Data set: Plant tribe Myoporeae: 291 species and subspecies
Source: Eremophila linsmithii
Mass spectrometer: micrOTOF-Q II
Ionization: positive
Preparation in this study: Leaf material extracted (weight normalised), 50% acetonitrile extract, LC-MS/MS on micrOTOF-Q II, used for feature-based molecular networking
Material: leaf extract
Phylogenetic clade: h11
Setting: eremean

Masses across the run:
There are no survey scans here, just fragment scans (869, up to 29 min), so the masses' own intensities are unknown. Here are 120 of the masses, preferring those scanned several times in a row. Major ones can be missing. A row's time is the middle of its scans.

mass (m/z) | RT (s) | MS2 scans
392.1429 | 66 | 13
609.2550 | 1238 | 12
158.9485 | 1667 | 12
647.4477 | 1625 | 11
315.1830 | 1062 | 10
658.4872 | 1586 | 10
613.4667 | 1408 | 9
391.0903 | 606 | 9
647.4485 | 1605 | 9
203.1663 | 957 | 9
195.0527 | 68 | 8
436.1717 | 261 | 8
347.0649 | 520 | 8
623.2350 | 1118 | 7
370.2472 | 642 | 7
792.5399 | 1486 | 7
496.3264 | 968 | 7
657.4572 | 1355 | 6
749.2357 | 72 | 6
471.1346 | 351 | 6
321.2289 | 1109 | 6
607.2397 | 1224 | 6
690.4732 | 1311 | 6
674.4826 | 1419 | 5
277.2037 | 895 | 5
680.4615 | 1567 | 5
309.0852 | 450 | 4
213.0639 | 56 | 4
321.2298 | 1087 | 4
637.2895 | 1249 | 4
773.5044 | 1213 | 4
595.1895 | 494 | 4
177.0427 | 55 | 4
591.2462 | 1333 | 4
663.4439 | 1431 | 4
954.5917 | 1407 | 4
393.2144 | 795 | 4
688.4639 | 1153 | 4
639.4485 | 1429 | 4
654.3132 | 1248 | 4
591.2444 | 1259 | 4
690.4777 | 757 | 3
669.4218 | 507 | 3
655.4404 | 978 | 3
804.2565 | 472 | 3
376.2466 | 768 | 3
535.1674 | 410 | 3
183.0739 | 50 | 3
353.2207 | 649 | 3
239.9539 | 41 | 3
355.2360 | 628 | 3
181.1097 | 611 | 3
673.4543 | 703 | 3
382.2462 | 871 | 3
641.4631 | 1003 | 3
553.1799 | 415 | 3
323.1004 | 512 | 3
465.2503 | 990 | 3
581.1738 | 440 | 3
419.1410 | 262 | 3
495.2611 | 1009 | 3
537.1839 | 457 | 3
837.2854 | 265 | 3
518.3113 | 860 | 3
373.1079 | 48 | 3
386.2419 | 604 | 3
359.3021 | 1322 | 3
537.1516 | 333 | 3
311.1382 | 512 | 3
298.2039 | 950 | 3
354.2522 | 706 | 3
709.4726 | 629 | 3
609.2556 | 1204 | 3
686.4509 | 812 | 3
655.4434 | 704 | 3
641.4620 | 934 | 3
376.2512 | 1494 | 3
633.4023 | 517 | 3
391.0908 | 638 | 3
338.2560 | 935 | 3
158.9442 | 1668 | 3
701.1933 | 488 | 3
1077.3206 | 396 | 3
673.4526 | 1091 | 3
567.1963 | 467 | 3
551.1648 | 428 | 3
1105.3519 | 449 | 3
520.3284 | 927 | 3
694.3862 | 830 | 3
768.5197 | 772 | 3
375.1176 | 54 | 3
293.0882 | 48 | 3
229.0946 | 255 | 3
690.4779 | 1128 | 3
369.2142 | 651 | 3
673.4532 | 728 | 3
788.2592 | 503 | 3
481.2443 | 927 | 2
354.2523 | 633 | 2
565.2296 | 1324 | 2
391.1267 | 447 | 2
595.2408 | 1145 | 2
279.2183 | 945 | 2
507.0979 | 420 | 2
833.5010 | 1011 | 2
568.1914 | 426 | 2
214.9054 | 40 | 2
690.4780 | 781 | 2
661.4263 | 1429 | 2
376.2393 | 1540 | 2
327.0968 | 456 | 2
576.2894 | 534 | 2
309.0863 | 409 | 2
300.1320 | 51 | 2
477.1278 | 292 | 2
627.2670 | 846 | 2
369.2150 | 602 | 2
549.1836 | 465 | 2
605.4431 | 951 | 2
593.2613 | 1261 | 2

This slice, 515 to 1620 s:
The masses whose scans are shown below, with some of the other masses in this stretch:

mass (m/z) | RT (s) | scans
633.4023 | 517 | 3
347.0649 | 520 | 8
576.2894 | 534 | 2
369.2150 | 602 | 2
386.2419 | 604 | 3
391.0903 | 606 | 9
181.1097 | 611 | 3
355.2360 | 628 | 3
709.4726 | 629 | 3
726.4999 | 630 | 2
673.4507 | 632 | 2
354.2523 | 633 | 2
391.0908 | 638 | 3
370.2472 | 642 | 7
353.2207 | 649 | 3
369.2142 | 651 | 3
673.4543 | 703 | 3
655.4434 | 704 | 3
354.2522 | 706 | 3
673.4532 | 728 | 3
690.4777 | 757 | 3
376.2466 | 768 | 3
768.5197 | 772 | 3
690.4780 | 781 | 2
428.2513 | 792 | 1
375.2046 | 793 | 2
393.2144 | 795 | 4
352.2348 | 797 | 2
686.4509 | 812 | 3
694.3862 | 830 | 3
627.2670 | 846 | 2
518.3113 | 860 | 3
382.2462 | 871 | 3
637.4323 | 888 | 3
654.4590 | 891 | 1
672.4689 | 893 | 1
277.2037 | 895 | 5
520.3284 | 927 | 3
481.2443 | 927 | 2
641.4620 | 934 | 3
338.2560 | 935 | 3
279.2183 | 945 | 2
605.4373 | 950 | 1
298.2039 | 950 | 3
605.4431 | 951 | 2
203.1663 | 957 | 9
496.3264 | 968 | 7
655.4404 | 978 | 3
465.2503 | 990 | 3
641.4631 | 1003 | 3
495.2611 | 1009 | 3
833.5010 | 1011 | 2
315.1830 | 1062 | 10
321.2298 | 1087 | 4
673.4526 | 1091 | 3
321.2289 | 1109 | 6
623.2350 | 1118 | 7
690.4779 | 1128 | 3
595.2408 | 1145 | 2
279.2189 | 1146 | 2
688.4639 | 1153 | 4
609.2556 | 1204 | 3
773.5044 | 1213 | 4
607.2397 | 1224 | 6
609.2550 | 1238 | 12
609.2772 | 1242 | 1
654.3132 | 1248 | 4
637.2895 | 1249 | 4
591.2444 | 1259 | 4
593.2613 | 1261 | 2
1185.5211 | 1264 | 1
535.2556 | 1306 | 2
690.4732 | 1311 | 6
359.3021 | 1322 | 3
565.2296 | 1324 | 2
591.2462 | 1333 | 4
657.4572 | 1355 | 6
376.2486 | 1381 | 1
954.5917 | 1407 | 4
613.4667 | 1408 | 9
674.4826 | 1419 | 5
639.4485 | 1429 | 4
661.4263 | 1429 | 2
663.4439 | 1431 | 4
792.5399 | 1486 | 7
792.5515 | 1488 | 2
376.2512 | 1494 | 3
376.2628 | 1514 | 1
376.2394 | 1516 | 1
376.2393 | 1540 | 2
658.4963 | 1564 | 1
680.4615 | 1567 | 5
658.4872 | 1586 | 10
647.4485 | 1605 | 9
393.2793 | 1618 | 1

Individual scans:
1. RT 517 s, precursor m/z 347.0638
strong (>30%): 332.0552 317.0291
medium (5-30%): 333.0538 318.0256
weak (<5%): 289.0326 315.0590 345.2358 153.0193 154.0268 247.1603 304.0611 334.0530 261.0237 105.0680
Reads as metal adduct ion. A better scan would help confirm this. Confidence 0.68.

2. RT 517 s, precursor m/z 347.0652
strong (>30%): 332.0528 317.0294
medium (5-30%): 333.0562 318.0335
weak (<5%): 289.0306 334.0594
Reads as metal adduct ion. A better scan would help confirm this. Confidence 0.70.

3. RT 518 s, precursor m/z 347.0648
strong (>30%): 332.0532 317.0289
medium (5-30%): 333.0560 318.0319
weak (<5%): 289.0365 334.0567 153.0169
Reads as metal adduct ion. A better scan would help confirm this. Confidence 0.69.

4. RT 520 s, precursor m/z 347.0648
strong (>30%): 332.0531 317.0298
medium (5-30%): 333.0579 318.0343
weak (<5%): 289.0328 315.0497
Reads as metal adduct ion. A better scan would help confirm this. Confidence 0.68.

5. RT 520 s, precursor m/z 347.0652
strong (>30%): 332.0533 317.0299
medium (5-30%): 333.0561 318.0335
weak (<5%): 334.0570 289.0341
Reads as metal adduct ion. A better scan would help confirm this. Confidence 0.68.

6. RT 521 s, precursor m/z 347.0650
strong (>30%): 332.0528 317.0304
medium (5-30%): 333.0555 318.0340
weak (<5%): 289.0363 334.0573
Reads as metal adduct ion. A better scan would help confirm this. Confidence 0.69.

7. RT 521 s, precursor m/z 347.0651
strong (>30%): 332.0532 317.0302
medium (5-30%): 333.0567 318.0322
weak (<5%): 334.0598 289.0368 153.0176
Reads as metal adduct ion. A better scan would help confirm this. Confidence 0.66.

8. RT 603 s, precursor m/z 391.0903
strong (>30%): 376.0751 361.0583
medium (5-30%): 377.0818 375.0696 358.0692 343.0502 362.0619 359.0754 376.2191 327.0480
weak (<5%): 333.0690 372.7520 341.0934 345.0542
Reads as metal adduct ion. Confidence 0.60.

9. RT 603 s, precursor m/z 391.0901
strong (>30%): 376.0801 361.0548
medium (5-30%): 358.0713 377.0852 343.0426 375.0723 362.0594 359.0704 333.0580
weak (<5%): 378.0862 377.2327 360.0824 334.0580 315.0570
Reads as metal adduct ion. Confidence 0.60.

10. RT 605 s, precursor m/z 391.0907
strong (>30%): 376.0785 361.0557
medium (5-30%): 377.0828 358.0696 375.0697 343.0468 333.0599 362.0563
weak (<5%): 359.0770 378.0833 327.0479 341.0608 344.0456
Reads as metal adduct ion. Confidence 0.60.

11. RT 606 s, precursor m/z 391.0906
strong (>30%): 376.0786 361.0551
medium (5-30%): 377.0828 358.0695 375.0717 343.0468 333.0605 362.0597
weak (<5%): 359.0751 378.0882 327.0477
Reads as metal adduct ion. Confidence 0.60.

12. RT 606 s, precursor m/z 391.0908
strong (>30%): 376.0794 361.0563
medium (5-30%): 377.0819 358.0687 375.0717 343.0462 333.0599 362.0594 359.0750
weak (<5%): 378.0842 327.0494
Reads as metal adduct ion. Confidence 0.60.

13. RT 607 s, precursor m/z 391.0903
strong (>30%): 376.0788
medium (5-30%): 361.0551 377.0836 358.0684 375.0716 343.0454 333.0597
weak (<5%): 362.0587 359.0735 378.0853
Reads as metal adduct ion. Confidence 0.60.

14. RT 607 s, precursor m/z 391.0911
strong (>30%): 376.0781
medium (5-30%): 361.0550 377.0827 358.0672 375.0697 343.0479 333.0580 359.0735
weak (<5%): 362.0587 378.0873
Reads as metal adduct ion. Confidence 0.60.

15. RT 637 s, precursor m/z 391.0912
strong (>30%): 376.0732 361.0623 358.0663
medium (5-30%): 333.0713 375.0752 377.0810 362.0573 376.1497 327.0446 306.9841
Reads as metal adduct ion. Confidence 0.60.

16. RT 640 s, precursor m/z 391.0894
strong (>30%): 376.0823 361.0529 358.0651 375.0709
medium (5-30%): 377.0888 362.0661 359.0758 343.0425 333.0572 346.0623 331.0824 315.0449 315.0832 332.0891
Reads as metal adduct ion. Confidence 0.60.

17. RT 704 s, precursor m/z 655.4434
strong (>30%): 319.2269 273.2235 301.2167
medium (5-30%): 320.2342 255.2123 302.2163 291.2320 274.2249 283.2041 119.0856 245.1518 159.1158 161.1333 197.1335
Tentative composition C36H63O10+. Confidence 0.51.
Peak formulas, by exact mass:
- 319.2269: C20H31O3+
- 301.2167: C20H29O2+
- 291.2320: C19H31O2+
- 283.2041: C20H27O+
- 273.2235: C19H29O+
- 255.2123: C19H27+
- 245.1518: C16H21O2+
- 197.1335: C15H17+
- 161.1333: C12H17+
- 159.1158: C12H15+
- 119.0856: C9H11+

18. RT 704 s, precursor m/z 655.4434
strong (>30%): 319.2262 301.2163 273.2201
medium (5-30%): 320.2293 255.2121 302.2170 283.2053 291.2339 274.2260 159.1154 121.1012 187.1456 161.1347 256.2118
Tentative composition C36H63O10+. Confidence 0.51.
Peak formulas, by exact mass:
- 319.2262: C20H31O3+
- 301.2163: C20H29O2+
- 291.2339: C19H31O2+
- 283.2053: C20H27O+
- 273.2201: C19H29O+
- 255.2121: C19H27+
- 159.1154: C12H15+
- 121.1012: C9H13+

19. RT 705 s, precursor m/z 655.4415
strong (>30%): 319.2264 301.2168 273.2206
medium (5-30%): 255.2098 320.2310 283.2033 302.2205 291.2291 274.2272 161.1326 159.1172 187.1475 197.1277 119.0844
Tentative composition C36H63O10+. Confidence 0.51.
Peak formulas, by exact mass:
- 319.2264: C20H31O3+
- 301.2168: C20H29O2+
- 291.2291: C19H31O2+
- 283.2033: C20H27O+
- 273.2206: C19H29O+
- 255.2098: C19H27+
- 187.1475: C14H19+
- 161.1326: C12H17+
- 159.1172: C12H15+
- 119.0844: C9H11+

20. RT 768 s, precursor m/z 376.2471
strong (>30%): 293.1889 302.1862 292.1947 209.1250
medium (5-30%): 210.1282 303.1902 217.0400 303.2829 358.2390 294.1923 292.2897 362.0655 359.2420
Tentative composition C22H34NO4+. A better scan would help confirm this.

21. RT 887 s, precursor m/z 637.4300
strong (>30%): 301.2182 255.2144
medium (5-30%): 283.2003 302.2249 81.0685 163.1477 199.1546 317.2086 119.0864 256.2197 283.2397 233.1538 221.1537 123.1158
Tentative composition C36H61O9+. Confidence 0.74.
Peak formulas, by exact mass:
- 317.2086: C20H29O3+
- 301.2182: C20H29O2+
- 283.2397: C21H31+
- 233.1538: C15H21O2+
- 221.1537: C14H21O2+
- 163.1477: C12H19+
- 123.1158: C9H15+
- 119.0864: C9H11+
- 81.0685: C6H9+

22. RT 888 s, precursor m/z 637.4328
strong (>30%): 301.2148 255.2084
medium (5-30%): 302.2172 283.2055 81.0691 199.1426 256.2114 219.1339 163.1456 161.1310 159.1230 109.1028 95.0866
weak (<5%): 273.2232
Tentative composition C36H61O9+. A better scan would help confirm this. Confidence 0.73.
Peak formulas, by exact mass:
- 301.2148: C20H29O2+
- 283.2055: C20H27O+
- 273.2232: C19H29O+
- 255.2084: C19H27+
- 161.1310: C12H17+
- 109.1028: C8H13+
- 95.0866: C7H11+
- 81.0691: C6H9+

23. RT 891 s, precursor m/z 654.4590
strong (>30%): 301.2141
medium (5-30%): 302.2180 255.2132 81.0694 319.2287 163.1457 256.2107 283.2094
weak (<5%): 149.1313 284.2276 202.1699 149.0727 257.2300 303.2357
Tentative composition C36H64NO9+. Another ion of the same compound would help confirm this. Confidence 0.57.
Peak formulas, by exact mass:
- 319.2287: C20H31O3+
- 301.2141: C20H29O2+
- 255.2132: C19H27+
- 149.1313: C11H17+
- 81.0694: C6H9+

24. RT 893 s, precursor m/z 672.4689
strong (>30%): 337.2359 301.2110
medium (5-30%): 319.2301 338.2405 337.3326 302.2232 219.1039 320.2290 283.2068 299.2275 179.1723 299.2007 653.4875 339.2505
Tentative composition C36H66NO10+. Confidence 0.80.
Peak formulas, by exact mass:
- 339.2505: C20H35O4+
- 337.2359: C20H33O4+
- 299.2007: C20H27O2+
- 283.2068: C20H27O+

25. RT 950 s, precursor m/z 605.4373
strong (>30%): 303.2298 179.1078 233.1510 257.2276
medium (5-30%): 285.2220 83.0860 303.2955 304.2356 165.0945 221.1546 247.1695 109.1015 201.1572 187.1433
Tentative composition C36H61O7+. A better scan would help confirm this. Confidence 0.71.
Peak formulas, by exact mass:
- 303.2298: C20H31O2+
- 285.2220: C20H29O+
- 257.2276: C19H29+
- 247.1695: C16H23O2+
- 233.1510: C15H21O2+
- 221.1546: C14H21O2+
- 179.1078: C11H15O2+
- 109.1015: C8H13+
- 83.0860: C6H11+

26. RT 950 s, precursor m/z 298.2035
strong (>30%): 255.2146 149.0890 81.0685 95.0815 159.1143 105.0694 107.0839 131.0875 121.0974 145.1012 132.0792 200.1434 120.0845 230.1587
Tentative composition C16H28NO4+. A better scan would help confirm this.

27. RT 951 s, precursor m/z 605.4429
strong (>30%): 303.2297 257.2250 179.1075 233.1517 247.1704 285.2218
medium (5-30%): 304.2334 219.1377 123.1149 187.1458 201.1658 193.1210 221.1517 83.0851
Tentative composition C36H61O7+. A better scan would help confirm this. Confidence 0.68.
Peak formulas, by exact mass:
- 303.2297: C20H31O2+
- 285.2218: C20H29O+
- 257.2250: C19H29+
- 247.1704: C16H23O2+
- 233.1517: C15H21O2+
- 221.1517: C14H21O2+
- 219.1377: C14H19O2+
- 201.1658: C15H21+
- 193.1210: C12H17O2+
- 187.1458: C14H19+
- 179.1075: C11H15O2+
- 123.1149: C9H15+
- 83.0851: C6H11+

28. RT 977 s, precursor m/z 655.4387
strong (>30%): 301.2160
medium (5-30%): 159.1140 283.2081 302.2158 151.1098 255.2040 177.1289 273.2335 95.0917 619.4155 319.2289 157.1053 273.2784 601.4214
Tentative composition C36H63O10+. A better scan would help confirm this. Confidence 0.84.
Peak formulas, by exact mass:
- 619.4155: C36H59O8+ (2 H2O lost)
- 319.2289: C20H31O3+
- 301.2160: C20H29O2+
- 283.2081: C20H27O+
- 273.2784: C17H37O2+
- 177.1289: C12H17O+
- 151.1098: C10H15O+

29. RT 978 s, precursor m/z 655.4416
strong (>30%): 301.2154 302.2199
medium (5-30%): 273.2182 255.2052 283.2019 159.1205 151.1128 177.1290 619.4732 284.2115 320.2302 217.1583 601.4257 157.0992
Tentative composition C36H63O10+. A better scan would help confirm this. Confidence 0.84.
Peak formulas, by exact mass:
- 601.4257: C33H61O9+ (C3H2O lost)
- 301.2154: C20H29O2+
- 273.2182: C19H29O+
- 217.1583: C15H21O+
- 177.1290: C12H17O+
- 157.0992: C12H13+
- 151.1128: C10H15O+

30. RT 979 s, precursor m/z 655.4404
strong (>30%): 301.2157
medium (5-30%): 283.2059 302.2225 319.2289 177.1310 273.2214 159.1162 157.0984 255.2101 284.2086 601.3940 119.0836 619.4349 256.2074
Tentative composition C36H63O10+. Confidence 0.86.
Peak formulas, by exact mass:
- 601.3940: C32H57O10+ (C4H6 lost)
- 319.2289: C20H31O3+
- 301.2157: C20H29O2+
- 283.2059: C20H27O+
- 273.2214: C19H29O+
- 255.2101: C19H27+
- 159.1162: C12H15+
- 119.0836: C9H11+

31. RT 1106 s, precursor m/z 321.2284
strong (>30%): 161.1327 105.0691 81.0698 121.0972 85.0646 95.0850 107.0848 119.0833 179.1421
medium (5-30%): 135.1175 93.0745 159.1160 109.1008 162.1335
Tentative composition C16H33O6+. The call may need more than this one scan. Confidence 0.72.
Peak formulas, by exact mass:
- 161.1327: C12H17+
- 159.1160: C12H15+
- 135.1175: C10H15+
- 109.1008: C8H13+
- 107.0848: C8H11+
- 105.0691: C8H9+
- 95.0850: C7H11+
- 85.0646: C5H9O+
- 81.0698: C6H9+

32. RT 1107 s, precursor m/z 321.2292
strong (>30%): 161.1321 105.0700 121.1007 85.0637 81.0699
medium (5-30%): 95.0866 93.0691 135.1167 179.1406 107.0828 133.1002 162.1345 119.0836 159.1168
Tentative composition C16H33O6+. The call may need more than this one scan. Confidence 0.65.
Peak formulas, by exact mass:
- 161.1321: C12H17+
- 159.1168: C12H15+
- 135.1167: C10H15+
- 133.1002: C10H13+
- 121.1007: C9H13+
- 119.0836: C9H11+
- 105.0700: C8H9+
- 95.0866: C7H11+
- 93.0691: C7H9+
- 85.0637: C5H9O+
- 81.0699: C6H9+

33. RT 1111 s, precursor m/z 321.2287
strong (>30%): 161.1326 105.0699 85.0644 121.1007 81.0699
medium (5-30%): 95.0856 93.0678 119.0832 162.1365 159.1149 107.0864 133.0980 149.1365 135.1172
Tentative composition C16H33O6+. The call may need more than this one scan. Confidence 0.56.
Peak formulas, by exact mass:
- 161.1326: C12H17+
- 159.1149: C12H15+
- 135.1172: C10H15+
- 121.1007: C9H13+
- 107.0864: C8H11+
- 105.0699: C8H9+
- 95.0856: C7H11+
- 85.0644: C5H9O+
- 81.0699: C6H9+

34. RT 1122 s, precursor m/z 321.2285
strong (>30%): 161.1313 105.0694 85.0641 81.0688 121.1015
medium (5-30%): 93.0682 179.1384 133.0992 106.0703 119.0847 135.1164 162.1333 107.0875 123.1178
Tentative composition C16H33O6+. The call may need more than this one scan. Confidence 0.66.
Peak formulas, by exact mass:
- 161.1313: C12H17+
- 135.1164: C10H15+
- 133.0992: C10H13+
- 123.1178: C9H15+
- 121.1015: C9H13+
- 119.0847: C9H11+
- 105.0694: C8H9+
- 93.0682: C7H9+
- 85.0641: C5H9O+
- 81.0688: C6H9+

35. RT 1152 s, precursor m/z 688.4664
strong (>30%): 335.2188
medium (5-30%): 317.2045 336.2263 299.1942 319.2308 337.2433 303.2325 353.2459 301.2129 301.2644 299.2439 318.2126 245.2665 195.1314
Tentative composition C36H66NO11+. A better scan would help confirm this. Confidence 0.80.
Peak formulas, by exact mass:
- 353.2459: C24H33O2+
- 335.2188: C20H31O4+
- 303.2325: C20H31O2+
- 301.2129: C20H29O2+

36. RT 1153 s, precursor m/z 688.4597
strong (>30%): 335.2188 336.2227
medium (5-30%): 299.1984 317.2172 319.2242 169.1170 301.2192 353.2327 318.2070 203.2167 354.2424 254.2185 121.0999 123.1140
Tentative composition C36H66NO11+. A better scan would help confirm this. Confidence 0.80.
Peak formulas, by exact mass:
- 354.2424: C23H32NO2+
- 353.2327: C20H33O5+
- 335.2188: C20H31O4+
- 319.2242: C20H31O3+
- 318.2070: C19H28NO3+
- 301.2192: C20H29O2+
- 299.1984: C20H27O2+
- 121.0999: C9H13+

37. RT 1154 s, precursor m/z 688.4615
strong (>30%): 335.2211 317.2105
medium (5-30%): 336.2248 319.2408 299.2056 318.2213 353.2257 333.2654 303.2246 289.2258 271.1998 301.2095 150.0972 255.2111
Tentative composition C36H66NO11+. Confidence 0.82.
Peak formulas, by exact mass:
- 353.2257: C27H29+
- 335.2211: C20H31O4+
- 333.2654: C18H37O5+
- 319.2408: C24H31+
- 318.2213: C23H28N+
- 317.2105: C20H29O3+
- 255.2111: C19H27+

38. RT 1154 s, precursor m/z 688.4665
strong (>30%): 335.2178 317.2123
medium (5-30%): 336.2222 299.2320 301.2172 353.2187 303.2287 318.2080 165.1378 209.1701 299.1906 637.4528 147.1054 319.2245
Tentative composition C36H66NO11+. A better scan would help confirm this. Confidence 0.80.
Peak formulas, by exact mass:
- 353.2187: C16H33O8+
- 335.2178: C20H31O4+
- 319.2245: C20H31O3+
- 318.2080: C19H28NO3+
- 317.2123: C20H29O3+
- 303.2287: C20H31O2+
- 301.2172: C20H29O2+

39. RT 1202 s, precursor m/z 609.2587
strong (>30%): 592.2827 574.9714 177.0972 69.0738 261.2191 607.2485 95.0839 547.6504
Tentative composition C32H42NaO10+. A better scan would help confirm this.

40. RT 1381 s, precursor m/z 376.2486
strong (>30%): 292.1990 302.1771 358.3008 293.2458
Tentative composition C22H34NO4+.

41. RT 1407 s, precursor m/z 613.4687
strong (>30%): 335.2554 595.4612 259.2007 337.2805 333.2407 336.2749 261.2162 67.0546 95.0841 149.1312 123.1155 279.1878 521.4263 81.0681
Tentative composition C35H65O8+.

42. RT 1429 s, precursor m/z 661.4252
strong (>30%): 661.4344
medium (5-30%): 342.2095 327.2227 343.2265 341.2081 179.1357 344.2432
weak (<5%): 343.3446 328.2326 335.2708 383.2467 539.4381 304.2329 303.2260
Tentative composition C36H62NaO9+. Another ion of the same compound would help confirm this.

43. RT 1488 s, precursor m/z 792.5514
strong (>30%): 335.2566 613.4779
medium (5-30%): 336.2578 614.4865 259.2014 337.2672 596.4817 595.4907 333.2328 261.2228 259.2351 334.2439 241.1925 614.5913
Tentative composition C45H79NO8P+. Confidence 0.51.
Peak formulas, by exact mass:
- 335.2566: C21H35O3+
- 261.2228: C18H29O+
- 241.1925: C18H25+

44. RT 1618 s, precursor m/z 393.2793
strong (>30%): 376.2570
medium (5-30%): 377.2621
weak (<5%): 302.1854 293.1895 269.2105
[M+NH4]+ of C21H33N3O3; best candidate, uncertain: CC(C)(C)C(=O)Nc1cc(NC(=O)C(C)(C)C)cc(NC(=O)C(C)(C)C)c1. Confidence 0.57. Class: Benzene and substituted derivatives.
Chance of each structure for C21H33N3O3 [M+NH4]+:
- 0.57 CC(C)(C)C(=O)Nc1cc(NC(=O)C(C)(C)C)cc(NC(=O)C(C)(C)C)c1
- 0.43 something else
Peak formulas, by exact mass:
- 376.2570: C21H34N3O3+ (NH3 lost)

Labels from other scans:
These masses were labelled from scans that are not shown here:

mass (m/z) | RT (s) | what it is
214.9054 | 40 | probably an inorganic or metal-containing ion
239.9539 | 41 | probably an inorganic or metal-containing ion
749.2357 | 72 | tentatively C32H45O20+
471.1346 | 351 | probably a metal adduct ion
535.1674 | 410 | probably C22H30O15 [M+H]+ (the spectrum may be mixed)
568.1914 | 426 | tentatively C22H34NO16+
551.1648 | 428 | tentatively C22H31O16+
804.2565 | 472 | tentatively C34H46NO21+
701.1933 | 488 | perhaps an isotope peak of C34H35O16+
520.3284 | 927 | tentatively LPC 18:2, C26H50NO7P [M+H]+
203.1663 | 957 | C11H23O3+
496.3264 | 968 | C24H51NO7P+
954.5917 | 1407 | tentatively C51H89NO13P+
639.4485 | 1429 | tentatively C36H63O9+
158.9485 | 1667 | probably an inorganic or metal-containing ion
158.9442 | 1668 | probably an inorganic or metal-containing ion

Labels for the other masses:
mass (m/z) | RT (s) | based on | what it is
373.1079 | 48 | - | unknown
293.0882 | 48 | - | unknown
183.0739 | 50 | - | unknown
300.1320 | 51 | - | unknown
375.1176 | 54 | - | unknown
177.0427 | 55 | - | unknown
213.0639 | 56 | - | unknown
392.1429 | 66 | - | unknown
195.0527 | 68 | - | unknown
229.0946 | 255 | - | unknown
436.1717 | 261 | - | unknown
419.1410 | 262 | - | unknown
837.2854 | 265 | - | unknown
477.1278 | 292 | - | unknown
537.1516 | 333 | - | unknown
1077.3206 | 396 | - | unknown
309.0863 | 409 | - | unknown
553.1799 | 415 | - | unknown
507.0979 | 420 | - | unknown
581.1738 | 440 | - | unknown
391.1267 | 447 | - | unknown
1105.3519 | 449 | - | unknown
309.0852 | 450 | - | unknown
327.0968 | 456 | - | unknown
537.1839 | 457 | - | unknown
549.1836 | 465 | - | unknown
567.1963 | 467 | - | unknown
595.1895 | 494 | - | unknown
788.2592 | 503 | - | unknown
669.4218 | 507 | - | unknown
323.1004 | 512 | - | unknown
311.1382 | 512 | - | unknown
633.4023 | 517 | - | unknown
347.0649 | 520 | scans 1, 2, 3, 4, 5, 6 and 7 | probably a metal adduct ion
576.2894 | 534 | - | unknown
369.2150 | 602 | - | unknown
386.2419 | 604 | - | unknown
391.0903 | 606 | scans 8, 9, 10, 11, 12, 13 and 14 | probably a metal adduct ion
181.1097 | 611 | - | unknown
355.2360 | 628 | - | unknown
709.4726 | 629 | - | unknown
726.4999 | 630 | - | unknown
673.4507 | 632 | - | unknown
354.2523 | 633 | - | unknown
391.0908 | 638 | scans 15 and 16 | probably a metal adduct ion
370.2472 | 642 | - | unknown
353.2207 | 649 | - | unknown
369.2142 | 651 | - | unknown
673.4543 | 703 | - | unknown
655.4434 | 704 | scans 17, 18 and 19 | tentatively C36H63O10+
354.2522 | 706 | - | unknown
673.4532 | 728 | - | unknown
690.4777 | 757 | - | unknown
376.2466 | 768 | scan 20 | tentatively C22H34NO4+
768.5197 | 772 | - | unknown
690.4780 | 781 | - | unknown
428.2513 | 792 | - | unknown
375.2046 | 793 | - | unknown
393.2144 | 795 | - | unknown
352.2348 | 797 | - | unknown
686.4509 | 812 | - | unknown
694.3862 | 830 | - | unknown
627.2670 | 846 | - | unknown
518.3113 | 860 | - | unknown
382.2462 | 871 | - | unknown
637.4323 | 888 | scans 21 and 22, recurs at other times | tentatively C36H61O9+ (perhaps background, or a peak's tail)
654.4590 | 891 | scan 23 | tentatively C36H64NO9+
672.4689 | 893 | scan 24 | tentatively C36H66NO10+
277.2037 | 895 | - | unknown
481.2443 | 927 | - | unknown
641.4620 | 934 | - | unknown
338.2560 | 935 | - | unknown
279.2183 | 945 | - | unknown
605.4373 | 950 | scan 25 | tentatively C36H61O7+
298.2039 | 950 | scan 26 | tentatively C16H28NO4+
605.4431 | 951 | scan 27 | tentatively C36H61O7+
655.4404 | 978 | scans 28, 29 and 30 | tentatively C36H63O10+
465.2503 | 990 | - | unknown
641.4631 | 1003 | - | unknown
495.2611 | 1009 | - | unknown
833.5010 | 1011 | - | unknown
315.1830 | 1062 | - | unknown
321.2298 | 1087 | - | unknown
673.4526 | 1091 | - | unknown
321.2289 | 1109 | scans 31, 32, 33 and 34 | tentatively C16H33O6+
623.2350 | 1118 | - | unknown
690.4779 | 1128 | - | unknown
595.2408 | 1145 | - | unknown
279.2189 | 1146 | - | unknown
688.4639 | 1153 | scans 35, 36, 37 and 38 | tentatively C36H66NO11+
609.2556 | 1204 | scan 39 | tentatively C32H42NaO10+
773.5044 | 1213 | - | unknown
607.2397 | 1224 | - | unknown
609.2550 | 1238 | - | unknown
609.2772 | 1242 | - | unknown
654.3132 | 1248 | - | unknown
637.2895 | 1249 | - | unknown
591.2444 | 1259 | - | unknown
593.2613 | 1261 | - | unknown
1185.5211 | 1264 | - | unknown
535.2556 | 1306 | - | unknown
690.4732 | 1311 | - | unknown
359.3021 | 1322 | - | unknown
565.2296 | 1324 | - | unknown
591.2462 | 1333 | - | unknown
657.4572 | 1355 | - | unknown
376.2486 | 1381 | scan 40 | tentatively C22H34NO4+
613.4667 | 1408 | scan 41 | tentatively C35H65O8+
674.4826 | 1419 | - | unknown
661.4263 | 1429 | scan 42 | tentatively C36H62NaO9+
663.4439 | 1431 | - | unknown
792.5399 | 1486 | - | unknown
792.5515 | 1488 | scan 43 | tentatively C45H79NO8P+
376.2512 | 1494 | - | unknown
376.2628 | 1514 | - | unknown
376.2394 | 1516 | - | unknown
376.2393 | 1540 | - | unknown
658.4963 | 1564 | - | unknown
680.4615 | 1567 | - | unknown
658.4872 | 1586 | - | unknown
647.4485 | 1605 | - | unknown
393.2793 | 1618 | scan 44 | tentatively CC(C)(C)C(=O)Nc1cc(NC(=O)C(C)(C)C)cc(NC(=O)C(C)(C)C)c1, C21H33N3O3 [M+NH4]+, usually a lab contaminant
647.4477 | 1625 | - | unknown